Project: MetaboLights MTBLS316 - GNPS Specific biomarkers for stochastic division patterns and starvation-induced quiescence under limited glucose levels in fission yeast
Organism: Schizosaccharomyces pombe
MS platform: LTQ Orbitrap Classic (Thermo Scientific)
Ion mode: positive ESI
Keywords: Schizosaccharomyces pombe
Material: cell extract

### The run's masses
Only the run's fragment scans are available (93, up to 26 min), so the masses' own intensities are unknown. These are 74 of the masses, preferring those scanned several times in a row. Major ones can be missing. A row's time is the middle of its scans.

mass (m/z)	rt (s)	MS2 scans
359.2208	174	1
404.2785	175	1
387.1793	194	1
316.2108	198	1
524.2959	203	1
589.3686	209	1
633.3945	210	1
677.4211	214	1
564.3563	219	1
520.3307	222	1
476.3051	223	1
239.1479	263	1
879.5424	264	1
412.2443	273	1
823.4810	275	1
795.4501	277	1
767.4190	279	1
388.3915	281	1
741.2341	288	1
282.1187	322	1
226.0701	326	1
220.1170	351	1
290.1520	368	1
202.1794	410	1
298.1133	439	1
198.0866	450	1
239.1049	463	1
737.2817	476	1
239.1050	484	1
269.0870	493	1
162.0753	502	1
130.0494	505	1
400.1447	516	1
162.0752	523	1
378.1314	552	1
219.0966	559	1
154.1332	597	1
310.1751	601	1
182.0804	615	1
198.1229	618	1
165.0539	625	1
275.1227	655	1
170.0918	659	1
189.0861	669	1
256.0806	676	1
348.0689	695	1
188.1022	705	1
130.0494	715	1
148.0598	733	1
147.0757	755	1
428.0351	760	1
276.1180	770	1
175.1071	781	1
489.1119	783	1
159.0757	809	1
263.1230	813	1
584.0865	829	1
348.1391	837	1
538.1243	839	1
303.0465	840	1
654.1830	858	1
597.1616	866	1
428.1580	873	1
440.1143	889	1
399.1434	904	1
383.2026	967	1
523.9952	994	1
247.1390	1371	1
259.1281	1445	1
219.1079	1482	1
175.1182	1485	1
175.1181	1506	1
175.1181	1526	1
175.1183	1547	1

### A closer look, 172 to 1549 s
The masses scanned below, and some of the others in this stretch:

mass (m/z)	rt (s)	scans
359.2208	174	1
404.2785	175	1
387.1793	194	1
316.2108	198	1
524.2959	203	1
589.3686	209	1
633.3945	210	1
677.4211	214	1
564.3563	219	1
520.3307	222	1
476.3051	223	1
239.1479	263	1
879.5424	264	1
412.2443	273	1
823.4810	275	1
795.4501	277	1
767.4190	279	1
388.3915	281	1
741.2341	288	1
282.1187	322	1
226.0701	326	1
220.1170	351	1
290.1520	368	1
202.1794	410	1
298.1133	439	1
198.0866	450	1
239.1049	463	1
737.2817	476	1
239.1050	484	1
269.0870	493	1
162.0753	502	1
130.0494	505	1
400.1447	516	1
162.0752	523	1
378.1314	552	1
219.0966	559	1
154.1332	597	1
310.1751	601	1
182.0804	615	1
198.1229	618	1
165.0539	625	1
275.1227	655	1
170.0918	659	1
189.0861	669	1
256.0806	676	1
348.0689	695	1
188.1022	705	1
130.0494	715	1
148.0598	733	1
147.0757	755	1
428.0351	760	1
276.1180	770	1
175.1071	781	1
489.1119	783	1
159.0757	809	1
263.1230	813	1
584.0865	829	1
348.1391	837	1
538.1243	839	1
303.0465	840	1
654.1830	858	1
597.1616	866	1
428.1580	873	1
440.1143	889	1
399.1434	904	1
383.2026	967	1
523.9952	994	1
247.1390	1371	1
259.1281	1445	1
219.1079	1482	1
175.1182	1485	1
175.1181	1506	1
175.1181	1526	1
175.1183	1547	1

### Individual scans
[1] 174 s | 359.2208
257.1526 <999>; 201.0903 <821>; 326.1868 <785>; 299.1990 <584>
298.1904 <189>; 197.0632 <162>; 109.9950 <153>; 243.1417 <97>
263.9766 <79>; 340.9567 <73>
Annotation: Ion C22H31O4+, likely [M+H]+ of C22H30O4; structure open.
Candidates for C22H30O4 [M+H]+, with the chance of each: CCCC(CC(=O)O)c1c2c(cc3c1OC(C)C(C)C3)C=CC(C)(C)O2 (in silico), p=0.05; CC(=O)OC1CC(C)(C)C2CC(=O)c3cc(C(C)C)c(O)cc3C2(C)C1, p=0.05; COC(=O)C1(C)CCCC2(C)c3ccc(C(C)C)c(OC)c3C(=O)CC12, p=0.05; something else, p=0.85
Peaks: 326.1868 C21H26O3+•; 299.1990 C20H27O2+; 298.1904 C20H26O2+•; 257.1526 C17H21O2+; 201.0903 C13H13O2+

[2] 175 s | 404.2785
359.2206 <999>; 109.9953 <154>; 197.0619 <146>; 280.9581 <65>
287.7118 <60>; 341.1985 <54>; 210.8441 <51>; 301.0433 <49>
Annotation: Best ion formula, uncertain: C24H38NO4+.
Peaks: 359.2206 C22H31O4+

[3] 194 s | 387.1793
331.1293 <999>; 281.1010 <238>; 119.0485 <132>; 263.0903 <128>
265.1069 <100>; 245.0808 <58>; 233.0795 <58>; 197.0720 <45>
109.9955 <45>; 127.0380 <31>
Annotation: Best ion formula, uncertain: C22H27O6+. This spectrum alone may not be enough to confirm it. Much of the strong signal is not assigned to this ion.

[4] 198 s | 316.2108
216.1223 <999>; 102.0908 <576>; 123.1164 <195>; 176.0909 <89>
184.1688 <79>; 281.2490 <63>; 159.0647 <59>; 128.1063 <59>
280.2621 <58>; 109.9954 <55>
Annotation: [M+H]+ of C16H29NO5; best candidate, uncertain: COC(=O)CCC(=O)OCCN1C(C)(C)CC(O)CC1(C)C. Likely class: Fatty Acyls.
Candidates for C16H29NO5 [M+H]+, with the chance of each: COC(=O)CCC(=O)OCCN1C(C)(C)CC(O)CC1(C)C, p=0.59; C=C(CC(=O)OC)OOCCN1C(C)(C)CC(O)CC1(C)C, p=0.07; COC(=O)CCC(=O)OCCN1C(C)(C)CCC(O)C1(C)C, p=0.05; something else, p=0.29
Peaks: 216.1223 C10H18NO4+; 184.1688 C11H22NO+; 176.0909 C7H14NO4+; 159.0647 C7H11O4+; 128.1063 C7H14NO+; 123.1164 C9H15+; 102.0908 C5H12NO+

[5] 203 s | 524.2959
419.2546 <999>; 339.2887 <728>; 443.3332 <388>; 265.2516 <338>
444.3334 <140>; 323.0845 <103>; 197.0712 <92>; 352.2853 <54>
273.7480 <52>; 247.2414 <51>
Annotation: Ion formula C24H47NO9P+; adduct and structure open.
Peaks: 419.2546 C21H40O6P+; 352.2853 C21H38NO3+; 339.2887 C21H39O3+; 265.2516 C18H33O+; 247.2414 C18H31+

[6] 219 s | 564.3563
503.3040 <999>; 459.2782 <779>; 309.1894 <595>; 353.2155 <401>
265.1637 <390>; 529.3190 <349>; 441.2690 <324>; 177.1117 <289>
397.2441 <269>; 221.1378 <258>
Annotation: [M+NH4]+ of C24H50O13; best candidate, uncertain: dodecaethylene glycol, OCCOCCOCCOCCOCCOCCOCCOCCOCCOCCOCCOCCO.
Candidates for C24H50O13 [M+NH4]+, with the chance of each: dodecaethylene glycol, OCCOCCOCCOCCOCCOCCOCCOCCOCCOCCOCCOCCO, p=0.67; something else, p=0.33
Peaks: 529.3190 C24H49O12+; 503.3040 C22H47O12+; 459.2782 C20H43O11+; 309.1894 C14H29O7+; 265.1637 C12H25O6+; 221.1378 C10H21O5+; 177.1117 C8H17O4+

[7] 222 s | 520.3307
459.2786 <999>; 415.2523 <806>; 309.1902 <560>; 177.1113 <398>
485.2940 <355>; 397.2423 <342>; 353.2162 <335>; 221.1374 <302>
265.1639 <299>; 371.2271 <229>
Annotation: [M+NH4]+ of C22H46O12; best candidate, uncertain: undecaethylene glycol, OCCOCCOCCOCCOCCOCCOCCOCCOCCOCCOCCO. Likely class: Organooxygen compounds.
Candidates for C22H46O12 [M+NH4]+, with the chance of each: undecaethylene glycol, OCCOCCOCCOCCOCCOCCOCCOCCOCCOCCOCCO, p=0.65; something else, p=0.35
Peaks: 485.2940 C22H45O11+; 459.2786 C20H43O11+; 415.2523 C18H39O10+; 371.2271 C16H35O9+; 265.1639 C12H25O6+; 221.1374 C10H21O5+; 177.1113 C8H17O4+

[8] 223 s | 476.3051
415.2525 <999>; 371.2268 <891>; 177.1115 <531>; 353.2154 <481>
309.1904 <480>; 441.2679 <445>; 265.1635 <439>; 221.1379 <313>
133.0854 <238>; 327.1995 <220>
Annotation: [M+NH4]+ of C20H42O11; best candidate, uncertain: decaethylene glycol, OCCOCCOCCOCCOCCOCCOCCOCCOCCOCCO. Likely class: Organooxygen compounds.
Candidates for C20H42O11 [M+NH4]+, with the chance of each: decaethylene glycol, OCCOCCOCCOCCOCCOCCOCCOCCOCCOCCO, p=0.53; CC(O)OCCOCCOCCOCCOCCOCCOCCOCCOCCO (in silico), p=0.05; something else, p=0.42
Peaks: 441.2679 C20H41O10+; 415.2525 C18H39O10+; 371.2268 C16H35O9+; 327.1995 C14H31O8+; 221.1379 C10H21O5+; 177.1115 C8H17O4+; 133.0854 C6H13O3+

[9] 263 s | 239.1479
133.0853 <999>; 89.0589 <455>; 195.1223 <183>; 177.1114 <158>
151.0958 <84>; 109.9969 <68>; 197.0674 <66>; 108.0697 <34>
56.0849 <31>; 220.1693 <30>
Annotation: [M+H]+ of C10H22O6, probably pentaethylene glycol, OCCOCCOCCOCCOCCO.
Candidates for C10H22O6 [M+H]+, with the chance of each: pentaethylene glycol, OCCOCCOCCOCCOCCO, p=0.87; something else, p=0.13
Peaks: 195.1223 C8H19O5+; 177.1114 C8H17O4+ (*CCOCCOCCOCCO); 151.0958 C6H15O4+ (*OCCOCCOCCO); 133.0853 C6H13O3+ (*CCOCCOCCO); 89.0589 C4H9O2+ (*CCOCCO)

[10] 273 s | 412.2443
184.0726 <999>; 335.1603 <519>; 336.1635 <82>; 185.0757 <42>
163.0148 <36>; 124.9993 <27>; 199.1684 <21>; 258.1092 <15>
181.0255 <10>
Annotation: A weak lead: LPC 10:0, C18H38NO7P, [M+H]+.
Peaks: 335.1603 C15H28O6P+; 184.0726 C5H15NO4P+

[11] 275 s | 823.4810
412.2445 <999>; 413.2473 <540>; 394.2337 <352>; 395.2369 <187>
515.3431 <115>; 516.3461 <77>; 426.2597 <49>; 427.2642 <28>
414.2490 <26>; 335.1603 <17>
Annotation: Elutes with scan 10, and the two masses fit one molecule, C18H38NO7P, as [M+H]+ there and [2M+H]+ here. That would make the ion C36H77N2O14P2+.

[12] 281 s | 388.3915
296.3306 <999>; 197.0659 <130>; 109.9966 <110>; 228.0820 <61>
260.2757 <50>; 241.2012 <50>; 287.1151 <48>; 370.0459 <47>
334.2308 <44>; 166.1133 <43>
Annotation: [M]+ of C27H50N; probably N-Benzyldimethylstearyl ammonium, CCCCCCCCCCCCCCCCCC[N+](C)(C)Cc1ccccc1 or a near isomer. Likely class: Benzene and substituted derivatives. This scan alone may not settle the call.
Candidates for C27H50N [M]+, with the chance of each: N-Benzyldimethylstearyl ammonium, CCCCCCCCCCCCCCCCCC[N+](C)(C)Cc1ccccc1, p=0.29; something else, p=0.71
Peaks: 296.3306 C20H42N+

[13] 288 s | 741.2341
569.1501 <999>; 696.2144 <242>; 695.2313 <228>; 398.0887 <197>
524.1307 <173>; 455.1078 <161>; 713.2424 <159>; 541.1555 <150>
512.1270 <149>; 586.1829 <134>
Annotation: Mass differences fit CO to 713.2424, CH3NO to 696.2144, CH2O2 to 695.2313.

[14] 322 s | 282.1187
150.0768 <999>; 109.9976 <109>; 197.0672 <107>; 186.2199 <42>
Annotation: Ion formula C11H16N5O4+; adduct and structure open.
Peaks: 150.0768 C6H8N5+; 109.9976 C3N3O2+

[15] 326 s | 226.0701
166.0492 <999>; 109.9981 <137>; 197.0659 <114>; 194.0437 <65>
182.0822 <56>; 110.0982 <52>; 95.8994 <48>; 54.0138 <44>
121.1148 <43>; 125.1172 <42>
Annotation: Mass differences fit C2H4O2 to 166.0492. Candidate ion formulas, none certain: C10H12NO5+ 0.35.

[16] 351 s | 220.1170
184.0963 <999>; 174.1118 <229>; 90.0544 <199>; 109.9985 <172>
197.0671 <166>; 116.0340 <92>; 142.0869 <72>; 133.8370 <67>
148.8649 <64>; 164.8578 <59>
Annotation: [M+H]+ of C9H17NO5; best candidate, uncertain: pantothenic acid, CC(C)(CO)C(O)C(=O)NCCC(=O)O.
Candidates for C9H17NO5 [M+H]+, with the chance of each: pantothenic acid, CC(C)(CO)C(O)C(=O)NCCC(=O)O, p=0.56; something else, p=0.44
Peaks: 184.0963 C9H14NO3+; 174.1118 C8H16NO3+; 116.0340 C4H6NO3+; 90.0544 C3H8NO2+

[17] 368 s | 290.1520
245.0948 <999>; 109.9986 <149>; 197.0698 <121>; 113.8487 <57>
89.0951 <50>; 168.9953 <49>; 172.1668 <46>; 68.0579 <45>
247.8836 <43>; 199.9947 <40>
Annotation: Mass differences fit C2H7N to 245.0948. By mass alone: 89.0951 C5H13O+. Candidate ion formulas, none certain: C20H20NO+ 0.40; C12H24N3O3S+ 0.10.

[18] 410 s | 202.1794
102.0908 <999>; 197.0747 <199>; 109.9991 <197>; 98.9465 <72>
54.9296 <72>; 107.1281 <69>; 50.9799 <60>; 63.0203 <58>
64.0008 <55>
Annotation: Ion formula C11H24NO2+; adduct and structure open.
Candidates for C11H23NO2 [M+H]+, with the chance of each: 4-Hydroxy-1-(2-hydroxyethyl)-2,2,6,6-tetramethylpiperidine, CC1(C)CC(O)CC(C)(C)N1CCO, p=0.11; something else, p=0.89
Peaks: 102.0908 C5H12NO+

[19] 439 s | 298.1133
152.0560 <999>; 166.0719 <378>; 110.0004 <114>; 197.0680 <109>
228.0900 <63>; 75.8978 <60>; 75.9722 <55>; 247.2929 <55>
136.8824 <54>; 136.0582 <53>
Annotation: Best ion formula, uncertain: C11H16N5O5+.
Peaks: 166.0719 C6H8N5O+; 152.0560 C5H6N5O+

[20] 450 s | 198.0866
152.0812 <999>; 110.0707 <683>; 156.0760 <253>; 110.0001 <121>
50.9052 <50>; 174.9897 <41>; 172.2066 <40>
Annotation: C8H11N3O3, seen as [M+H]+; assigned to N-Acetylhistidine, CC(=O)NC(Cc1cnc[nH]1)C(=O)O. Likely class: Carboxylic acids and derivatives.
Candidates for C8H11N3O3 [M+H]+, with the chance of each: N-Acetylhistidine, CC(=O)NC(Cc1cnc[nH]1)C(=O)O, p=0.91; something else, p=0.09
Peaks: 156.0760 C6H10N3O2+; 152.0812 C7H10N3O+; 110.0707 C5H8N3+ histidine immonium

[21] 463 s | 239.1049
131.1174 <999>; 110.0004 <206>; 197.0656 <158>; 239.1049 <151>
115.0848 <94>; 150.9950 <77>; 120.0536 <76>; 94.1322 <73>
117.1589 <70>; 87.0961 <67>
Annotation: [M+H]+ of C8H18N2O4S; best candidate, uncertain: 4-(2-Hydroxyethyl)-1-piperazineethanesulfonic acid, O=S(=O)(O)CCN1CCN(CCO)CC1.
Candidates for C8H18N2O4S [M+H]+, with the chance of each: 4-(2-Hydroxyethyl)-1-piperazineethanesulfonic acid, O=S(=O)(O)CCN1CCN(CCO)CC1, p=0.62; something else, p=0.38
Peaks: 239.1049 C8H19N2O4S+ (precursor); 131.1174 C6H15N2O+

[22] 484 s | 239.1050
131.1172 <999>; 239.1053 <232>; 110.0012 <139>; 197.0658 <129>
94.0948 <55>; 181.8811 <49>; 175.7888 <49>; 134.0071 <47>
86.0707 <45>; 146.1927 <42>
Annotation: [M+H]+ of C8H18N2O4S; best candidate, uncertain: 4-(2-Hydroxyethyl)-1-piperazineethanesulfonic acid, O=S(=O)(O)CCN1CCN(CCO)CC1. Likely class: Diazinanes.
Candidates for C8H18N2O4S [M+H]+, with the chance of each: 4-(2-Hydroxyethyl)-1-piperazineethanesulfonic acid, O=S(=O)(O)CCN1CCN(CCO)CC1, p=0.64; something else, p=0.36
Peaks: 239.1053 C8H19N2O4S+ (precursor); 131.1172 C6H15N2O+

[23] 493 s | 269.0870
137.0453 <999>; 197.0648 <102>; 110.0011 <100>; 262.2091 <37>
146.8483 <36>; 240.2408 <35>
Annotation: Ion C10H13N4O5+, likely [M+H]+ of C10H12N4O5; structure open. This scan alone may not settle the call.
Candidates for C10H12N4O5 [M+H]+, with the chance of each: Inosine, O=c1nc[nH]c2c1ncn2C1OC(CO)C(O)C1O, p=0.24; Allopurinol riboside, OCC1OC(n2ncc3c(O)ncnc32)C(O)C1O, p=0.07; something else, p=0.69
Peaks: 137.0453 C5H5N4O+

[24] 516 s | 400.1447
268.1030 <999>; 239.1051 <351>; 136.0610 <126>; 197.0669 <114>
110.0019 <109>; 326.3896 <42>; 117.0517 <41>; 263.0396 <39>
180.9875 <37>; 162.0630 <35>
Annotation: Best ion formula, uncertain: C15H22N5O8+.
Candidates for C15H21N5O8 [M+H]+, with the chance of each: OCC1OC(Nc2ncnc3c2ncn3C2OC(CO)C(O)C2O)C(O)C1O, p=0.19; Nc1ncnc2c1ncn2C1OC(COC2OC(CO)C(O)C2O)C(O)C1O, p=0.11; N=c1c2ncn(C3OC(CO)C(O)C3O)c2ncn1C1OC(CO)C(O)C1O, p=0.06; Nc1ncnc2c1ncn2C1OC(COC2OCC(O)C(O)C2O)C(O)C1O, p=0.05; something else, p=0.59
Peaks: 268.1030 C10H14N5O4+; 239.1051 C14H13N3O+•; 197.0669 C7H9N4O3+; 136.0610 C5H6N5+

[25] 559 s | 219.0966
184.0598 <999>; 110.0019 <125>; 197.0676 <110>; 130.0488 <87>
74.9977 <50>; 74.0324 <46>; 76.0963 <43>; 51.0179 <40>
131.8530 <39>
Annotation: Best ion formula, uncertain: C8H15N2O5+.
Candidates for C8H14N2O5 [M+H]+, with the chance of each: 5-amino-2-(2-carboxyethylamino)-5-oxopentanoic acid, NC(=O)CCC(NCCC(=O)O)C(=O)O, p=0.13; something else, p=0.87
Peaks: 184.0598 C8H10NO4+; 130.0488 C5H8NO3+

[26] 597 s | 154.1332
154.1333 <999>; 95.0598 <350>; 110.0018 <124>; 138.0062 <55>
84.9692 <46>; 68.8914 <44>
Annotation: Ion C8H16N3+, likely [M+H]+ of C8H15N3; structure open.
Candidates for C8H15N3 [M+H]+, with the chance of each: CNCCCc1nc[nH]c1C (in silico), p=0.07; N-[(1-methylpyrazol-4-yl)methyl]propan-2-amine, CC(C)NCc1cnn(C)c1, p=0.03; something else, p=0.90
Peaks: 154.1333 C8H16N3+ (precursor); 95.0598 C5H7N2+

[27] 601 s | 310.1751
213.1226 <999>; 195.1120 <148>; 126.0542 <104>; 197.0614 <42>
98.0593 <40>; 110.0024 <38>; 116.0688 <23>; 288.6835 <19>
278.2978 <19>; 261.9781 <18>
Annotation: Tentatively Pro-Pro-Pro, O=C(O)C1CCCN1C(=O)C1CCCN1C(=O)C1CCCN1 or a related isomer (C15H23N3O4, [M+H]+).
Peaks: 213.1226 C10H17N2O3+; 195.1120 C10H15N2O2+; 126.0542 C6H8NO2+

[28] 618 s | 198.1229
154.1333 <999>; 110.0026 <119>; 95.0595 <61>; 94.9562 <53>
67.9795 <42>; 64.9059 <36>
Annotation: Ion C9H16N3O2+, likely [M+H]+ of C9H15N3O2; structure open.
Candidates for C9H15N3O2 [M+H]+, with the chance of each: Hercynine, C[N+](C)(C)C(Cc1cnc[nH]1)C(=O)[O-], p=0.11; something else, p=0.89
Peaks: 154.1333 C8H16N3+; 95.0595 C5H7N2+

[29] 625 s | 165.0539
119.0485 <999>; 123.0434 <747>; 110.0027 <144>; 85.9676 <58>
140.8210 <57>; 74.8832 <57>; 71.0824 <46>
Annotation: Ion formula C9H9O3+; adduct and structure open.
Peaks: 123.0434 C7H7O2+; 119.0485 C8H7O+

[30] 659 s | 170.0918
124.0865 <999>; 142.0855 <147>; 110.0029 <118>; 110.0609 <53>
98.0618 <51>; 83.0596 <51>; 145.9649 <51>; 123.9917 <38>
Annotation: Ion C7H12N3O2+, likely [M+H]+ of C7H11N3O2; structure open.
Candidates for C7H11N3O2 [M+H]+, with the chance of each: N-Methylhistidine, CNC(Cc1cnc[nH]1)C(=O)O, p=0.17; 1-Methyl-L-histidine, Cn1cnc(CC(N)C(=O)O)c1, p=0.07; 3-(1H-imidazol-2-yl)-2-(methylamino)propanoic acid, CNC(Cc1ncc[nH]1)C(=O)O (in silico), p=0.04; something else, p=0.72
Peaks: 124.0865 C6H10N3+; 83.0596 C4H7N2+

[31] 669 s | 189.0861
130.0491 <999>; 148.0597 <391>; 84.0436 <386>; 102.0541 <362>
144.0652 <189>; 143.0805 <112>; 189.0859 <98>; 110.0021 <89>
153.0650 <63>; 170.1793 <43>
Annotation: Ion formula C7H13N2O4+; adduct and structure open. Likely class: Carboxylic acids and derivatives.
Peaks: 189.0859 C7H13N2O4+ (precursor); 153.0650 C7H9N2O2+; 148.0597 C5H10NO4+; 144.0652 C6H10NO3+; 143.0805 C6H11N2O2+; 130.0491 C5H8NO3+; 102.0541 C4H8NO2+; 84.0436 C4H6NO+

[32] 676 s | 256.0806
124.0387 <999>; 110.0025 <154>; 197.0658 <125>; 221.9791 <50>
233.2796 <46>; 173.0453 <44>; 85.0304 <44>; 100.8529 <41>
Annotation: Ion C11H14NO6+, likely [M+H]+ of C11H13NO6; structure open.
Candidates for C11H13NO6 [M+H]+, with the chance of each: ribosylnicotinic acid, O=C([O-])c1ccc[n+](C2OC(CO)C(O)C2O)c1, p=0.46; O=C([O-])c1ccc[n+](C2OCC(O)C(O)C2O)c1, p=0.10; O=C(OC1OC(CO)C(O)C1O)c1cccnc1, p=0.06; something else, p=0.38
Peaks: 124.0387 C6H6NO2+

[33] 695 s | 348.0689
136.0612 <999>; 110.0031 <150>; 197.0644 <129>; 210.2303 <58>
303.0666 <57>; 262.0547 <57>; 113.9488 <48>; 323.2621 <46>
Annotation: Ion C10H15N5O7P+, likely [M+H]+ of C10H14N5O7P; structure open.
Candidates for C10H14N5O7P [M+H]+, with the chance of each: 2'-Adenylic acid, Nc1ncnc2c1ncn2C1OC(CO)C(O)C1OP(=O)(O)O, p=0.28; adenosine 5'-monophosphate, Nc1ncnc2c1ncn2C1OC(COP(=O)(O)O)C(O)C1O, p=0.03; something else, p=0.69
Peaks: 136.0612 C5H6N5+

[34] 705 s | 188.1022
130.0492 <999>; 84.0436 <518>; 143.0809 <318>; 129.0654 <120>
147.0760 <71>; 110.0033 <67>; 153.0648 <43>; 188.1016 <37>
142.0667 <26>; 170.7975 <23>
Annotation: Ion C7H14N3O3+, likely [M+H]+ of C7H13N3O3; structure open. Likely class: Carboxylic acids and derivatives.
Candidates for C7H13N3O3 [M+H]+, with the chance of each: CC(=N)NC(=O)CCC(N)C(=O)O (in silico), p=0.11; C=C(N)NC(CCC(N)=O)C(=O)O (in silico), p=0.06; something else, p=0.83
Peaks: 188.1016 C7H14N3O3+ (precursor); 153.0648 C7H9N2O2+; 147.0760 C5H11N2O3+; 143.0809 C6H11N2O2+; 130.0492 C5H8NO3+; 129.0654 C5H9N2O2+; 84.0436 C4H6NO+

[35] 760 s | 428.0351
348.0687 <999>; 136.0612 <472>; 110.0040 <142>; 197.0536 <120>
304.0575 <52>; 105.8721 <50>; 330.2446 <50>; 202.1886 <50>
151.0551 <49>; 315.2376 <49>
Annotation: [M+H]+ of C10H15N5O10P2; best candidate, uncertain: Adenosine 5'-diphosphate, Nc1ncnc2c1ncn2C1OC(COP(=O)(O)OP(=O)(O)O)C(O)C1O. Likely class: Purine nucleotides.
Candidates for C10H15N5O10P2 [M+H]+, with the chance of each: Adenosine 5'-diphosphate, Nc1ncnc2c1ncn2C1OC(COP(=O)(O)OP(=O)(O)O)C(O)C1O, p=0.65; Adenosine 3',5'-diphosphate, Nc1ncnc2c1ncn2C1OC(COP(=O)(O)O)C(OP(=O)(O)O)C1O, p=0.04; something else, p=0.31
Peaks: 348.0687 C10H15N5O7P+; 136.0612 C5H6N5+

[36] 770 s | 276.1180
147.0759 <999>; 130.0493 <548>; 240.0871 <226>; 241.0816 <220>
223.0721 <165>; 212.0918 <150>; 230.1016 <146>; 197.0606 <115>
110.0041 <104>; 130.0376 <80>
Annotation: Ion formula C10H18N3O6+; adduct and structure open.
Peaks: 241.0816 C10H13N2O5+; 147.0759 C5H11N2O3+; 130.0493 C5H8NO3+

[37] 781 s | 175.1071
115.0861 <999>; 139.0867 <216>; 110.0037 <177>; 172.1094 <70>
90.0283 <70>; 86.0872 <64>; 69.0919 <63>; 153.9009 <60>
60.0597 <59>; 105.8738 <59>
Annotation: Ion C7H15N2O3+, likely [M+H]+ of C7H14N2O3; structure open.
Candidates for C7H14N2O3 [M+H]+, with the chance of each: N-Alpha-Acetyl-Ornithine, CC(=O)NC(CCCN)C(=O)O, p=0.13; something else, p=0.87
Peaks: 139.0867 C7H11N2O+; 115.0861 C5H11N2O+

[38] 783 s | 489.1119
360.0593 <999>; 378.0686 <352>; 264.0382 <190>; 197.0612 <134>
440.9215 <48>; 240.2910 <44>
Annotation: Ion formula C14H27N4O11P2+; adduct and structure open. Likely class: Pyrimidine nucleotides.

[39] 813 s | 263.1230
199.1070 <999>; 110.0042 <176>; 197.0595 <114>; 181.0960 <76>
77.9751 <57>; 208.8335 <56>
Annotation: Best ion formula, uncertain: C10H19N2O6+.
Candidates for C10H18N2O6 [M+H]+, with the chance of each: ornaline, NCCCC(NC(CCC(=O)O)C(=O)O)C(=O)O, p=0.44; something else, p=0.56
Peaks: 199.1070 C9H15N2O3+; 181.0960 C9H13N2O2+

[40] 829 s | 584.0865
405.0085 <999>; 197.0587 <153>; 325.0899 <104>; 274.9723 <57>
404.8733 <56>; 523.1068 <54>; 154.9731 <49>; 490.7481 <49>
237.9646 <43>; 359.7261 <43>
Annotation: [M+NH4]+ of C15H24N2O17P2; probably Uridine diphosphate glucose, O=c1nc(O)ccn1C1OC(COP(=O)(O)OP(=O)(O)OC2OC(CO)C(O)C(O)C2O)C(O)C1O or a near isomer. Likely class: Pyrimidine nucleotides.
Peaks: 405.0085 C9H15N2O12P2+; 237.9646 C5H6NO6P2+; 154.9731 C2H4O6P+

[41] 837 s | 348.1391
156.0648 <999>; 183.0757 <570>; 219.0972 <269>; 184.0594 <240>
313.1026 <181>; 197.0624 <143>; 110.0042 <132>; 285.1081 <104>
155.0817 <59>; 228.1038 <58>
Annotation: Ion C13H22N3O8+, likely [M+H]+ of C13H21N3O8; structure open.
Peaks: 313.1026 C13H17N2O7+; 285.1081 C12H17N2O6+; 219.0972 C8H15N2O5+; 184.0594 C8H10NO4+; 183.0757 C8H11N2O3+; 156.0648 C7H10NO3+; 155.0817 C7H11N2O2+

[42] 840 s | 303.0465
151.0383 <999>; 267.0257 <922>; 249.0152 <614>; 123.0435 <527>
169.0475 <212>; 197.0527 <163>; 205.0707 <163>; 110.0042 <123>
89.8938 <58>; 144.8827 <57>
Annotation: Ion C8H16O10P+, likely [M+H]+ of C8H15O10P; structure open.
Candidates for C8H15O10P [M+H]+, with the chance of each: O=C(O)CC1OC(COP(=O)(O)O)C(O)C(O)C1O, p=0.09; O=C(O)C(=O)CC(O)CC(O)C(O)COP(=O)(O)O (in silico), p=0.04; something else, p=0.87
Peaks: 267.0257 C8H12O8P+; 249.0152 C8H10O7P+; 205.0707 C8H13O6+; 151.0383 C8H7O3+; 123.0435 C7H7O2+

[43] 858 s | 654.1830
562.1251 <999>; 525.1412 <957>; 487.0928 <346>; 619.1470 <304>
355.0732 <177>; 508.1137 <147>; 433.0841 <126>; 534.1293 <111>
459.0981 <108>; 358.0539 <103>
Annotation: Mass differences fit H2O + NH3 to 619.1470, C5H7NO3 to 525.1412.

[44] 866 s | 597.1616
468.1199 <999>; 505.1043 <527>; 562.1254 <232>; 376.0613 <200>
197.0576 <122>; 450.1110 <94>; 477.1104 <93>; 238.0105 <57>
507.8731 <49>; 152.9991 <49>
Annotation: Mass differences fit H2O + NH3 to 562.1254, C5H7NO3 to 468.1199.

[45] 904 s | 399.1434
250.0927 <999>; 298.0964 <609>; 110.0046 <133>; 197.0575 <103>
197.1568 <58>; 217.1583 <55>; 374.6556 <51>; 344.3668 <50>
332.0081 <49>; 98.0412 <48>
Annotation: Ion formula C15H23N6O5S+; adduct and structure open.
Peaks: 298.0964 C11H16N5O3S+; 250.0927 C10H12N5O3+; 110.0046 C5H4NS+

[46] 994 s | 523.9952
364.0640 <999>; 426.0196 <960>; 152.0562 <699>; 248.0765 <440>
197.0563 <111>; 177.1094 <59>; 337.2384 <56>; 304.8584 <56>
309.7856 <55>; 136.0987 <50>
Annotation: Ion formula C10H17N5O14P3+; adduct and structure open.
Peaks: 426.0196 C10H14N5O10P2+; 152.0562 C5H6N5O+

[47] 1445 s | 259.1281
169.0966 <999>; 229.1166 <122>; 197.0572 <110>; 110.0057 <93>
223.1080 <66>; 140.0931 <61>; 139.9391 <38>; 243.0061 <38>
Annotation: Best ion formula, uncertain: C11H19N2O5+.
Peaks: 229.1166 C10H17N2O4+; 223.1080 C11H15N2O3+; 169.0966 C8H13N2O2+

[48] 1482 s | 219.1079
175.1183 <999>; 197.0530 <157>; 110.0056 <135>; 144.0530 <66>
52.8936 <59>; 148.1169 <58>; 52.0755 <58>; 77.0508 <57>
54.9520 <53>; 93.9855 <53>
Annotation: Best ion formula, uncertain: C7H15N4O4+. This scan alone may not settle the call.
Peaks: 175.1183 C6H15N4O2+

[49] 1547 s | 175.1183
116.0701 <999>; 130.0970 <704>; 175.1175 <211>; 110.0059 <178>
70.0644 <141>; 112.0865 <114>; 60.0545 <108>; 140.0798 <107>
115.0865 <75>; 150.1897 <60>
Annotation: [M+H]+ of C6H14N4O2; best candidate, uncertain: Arginine, NC(N)=NCCCC(N)C(=O)O. Likely class: Carboxylic acids and derivatives.
Candidates for C6H14N4O2 [M+H]+, with the chance of each: Arginine, NC(N)=NCCCC(N)C(=O)O, p=0.58; [1-amino-4-(diaminomethylideneamino)butyl] formate, NC(N)=NCCCC(N)OC=O, p=0.04; 3-amino-5-(diaminomethylideneamino)pentanoic acid, N=C(N)NCCC(N)CC(=O)O, p=0.03; something else, p=0.35
Peaks: 175.1175 C6H15N4O2+ (precursor); 130.0970 C5H12N3O+; 116.0701 C5H10NO2+; 115.0865 C5H11N2O+; 112.0865 C5H10N3+; 70.0644 C4H8N+

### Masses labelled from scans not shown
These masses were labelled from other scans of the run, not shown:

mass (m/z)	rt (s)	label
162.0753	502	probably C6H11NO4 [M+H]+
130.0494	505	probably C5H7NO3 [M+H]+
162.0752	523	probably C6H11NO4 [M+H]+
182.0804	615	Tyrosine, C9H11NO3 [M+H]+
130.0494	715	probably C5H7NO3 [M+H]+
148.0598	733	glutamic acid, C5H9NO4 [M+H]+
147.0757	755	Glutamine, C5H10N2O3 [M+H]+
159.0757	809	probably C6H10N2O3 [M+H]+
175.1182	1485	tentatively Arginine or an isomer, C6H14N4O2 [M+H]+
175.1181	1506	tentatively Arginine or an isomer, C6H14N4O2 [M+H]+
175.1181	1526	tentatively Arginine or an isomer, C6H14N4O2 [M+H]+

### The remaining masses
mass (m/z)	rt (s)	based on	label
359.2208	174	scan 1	probably C22H30O4 [M+H]+
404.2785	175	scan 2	tentatively C24H38NO4+
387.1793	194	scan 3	tentatively C22H27O6+ (the spectrum may be mixed)
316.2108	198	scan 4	tentatively COC(=O)CCC(=O)OCCN1C(C)(C)CC(O)CC1(C)C, C16H29NO5 [M+H]+, usually a lab contaminant
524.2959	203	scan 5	C24H47NO9P+
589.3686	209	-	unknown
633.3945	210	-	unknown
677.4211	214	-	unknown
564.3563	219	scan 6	tentatively dodecaethylene glycol, C24H50O13 [M+NH4]+, usually a lab contaminant
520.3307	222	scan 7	tentatively undecaethylene glycol, C22H46O12 [M+NH4]+, usually a lab contaminant
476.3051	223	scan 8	tentatively decaethylene glycol, C20H42O11 [M+NH4]+, usually a lab contaminant
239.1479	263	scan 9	likely pentaethylene glycol, C10H22O6 [M+H]+, usually a lab contaminant
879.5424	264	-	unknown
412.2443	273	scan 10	tentatively LPC 10:0, C18H38NO7P [M+H]+
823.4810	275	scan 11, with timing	probably [2M+H]+ of the molecule that gives 412.2443 (tentatively LPC 10:0)
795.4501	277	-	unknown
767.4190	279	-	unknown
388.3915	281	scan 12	likely N-Benzyldimethylstearyl ammonium or an isomer, C27H50N [M]+, usually a lab contaminant
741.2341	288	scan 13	unknown
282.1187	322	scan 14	C11H16N5O4+
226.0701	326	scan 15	unknown
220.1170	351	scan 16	tentatively pantothenic acid, C9H17NO5 [M+H]+
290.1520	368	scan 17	unknown
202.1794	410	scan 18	C11H24NO2+
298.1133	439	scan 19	tentatively C11H16N5O5+
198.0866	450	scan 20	N-Acetylhistidine, C8H11N3O3 [M+H]+
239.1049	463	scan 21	tentatively 4-(2-Hydroxyethyl)-1-piperazineethanesulfonic acid, C8H18N2O4S [M+H]+, usually a lab contaminant
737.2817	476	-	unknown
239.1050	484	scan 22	tentatively 4-(2-Hydroxyethyl)-1-piperazineethanesulfonic acid, C8H18N2O4S [M+H]+, usually a lab contaminant
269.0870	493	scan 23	probably C10H12N4O5 [M+H]+
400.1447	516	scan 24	tentatively C15H22N5O8+
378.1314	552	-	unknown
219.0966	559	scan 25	tentatively C8H15N2O5+
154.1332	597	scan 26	probably C8H15N3 [M+H]+
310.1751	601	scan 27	tentatively Pro-Pro-Pro or an isomer, C15H23N3O4 [M+H]+
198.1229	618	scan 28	probably C9H15N3O2 [M+H]+
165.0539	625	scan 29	C9H9O3+
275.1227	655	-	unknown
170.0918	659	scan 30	probably C7H11N3O2 [M+H]+
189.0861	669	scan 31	C7H13N2O4+
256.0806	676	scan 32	probably C11H13NO6 [M+H]+
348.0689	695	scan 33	probably C10H14N5O7P [M+H]+
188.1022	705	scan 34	probably C7H13N3O3 [M+H]+
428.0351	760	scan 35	tentatively Adenosine 5'-diphosphate, C10H15N5O10P2 [M+H]+
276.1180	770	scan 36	C10H18N3O6+
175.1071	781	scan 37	probably C7H14N2O3 [M+H]+
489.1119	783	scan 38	C14H27N4O11P2+
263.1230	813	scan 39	tentatively C10H19N2O6+
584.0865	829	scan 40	likely Uridine diphosphate glucose or an isomer, C15H24N2O17P2 [M+NH4]+
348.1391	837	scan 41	probably C13H21N3O8 [M+H]+
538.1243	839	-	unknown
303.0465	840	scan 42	probably C8H15O10P [M+H]+
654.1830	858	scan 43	unknown
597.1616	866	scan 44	unknown
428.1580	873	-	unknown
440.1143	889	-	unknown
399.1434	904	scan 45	C15H23N6O5S+
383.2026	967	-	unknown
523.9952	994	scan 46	C10H17N5O14P3+
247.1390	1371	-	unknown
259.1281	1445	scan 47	tentatively C11H19N2O5+
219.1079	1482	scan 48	tentatively C7H15N4O4+
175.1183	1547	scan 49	tentatively Arginine, C6H14N4O2 [M+H]+

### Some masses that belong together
- At 273 s, 2 masses probably come from one molecule, tentatively LPC 10:0 (C18H38NO7P): 412.2443 [M+H]+ and 823.4810 [2M+H]+.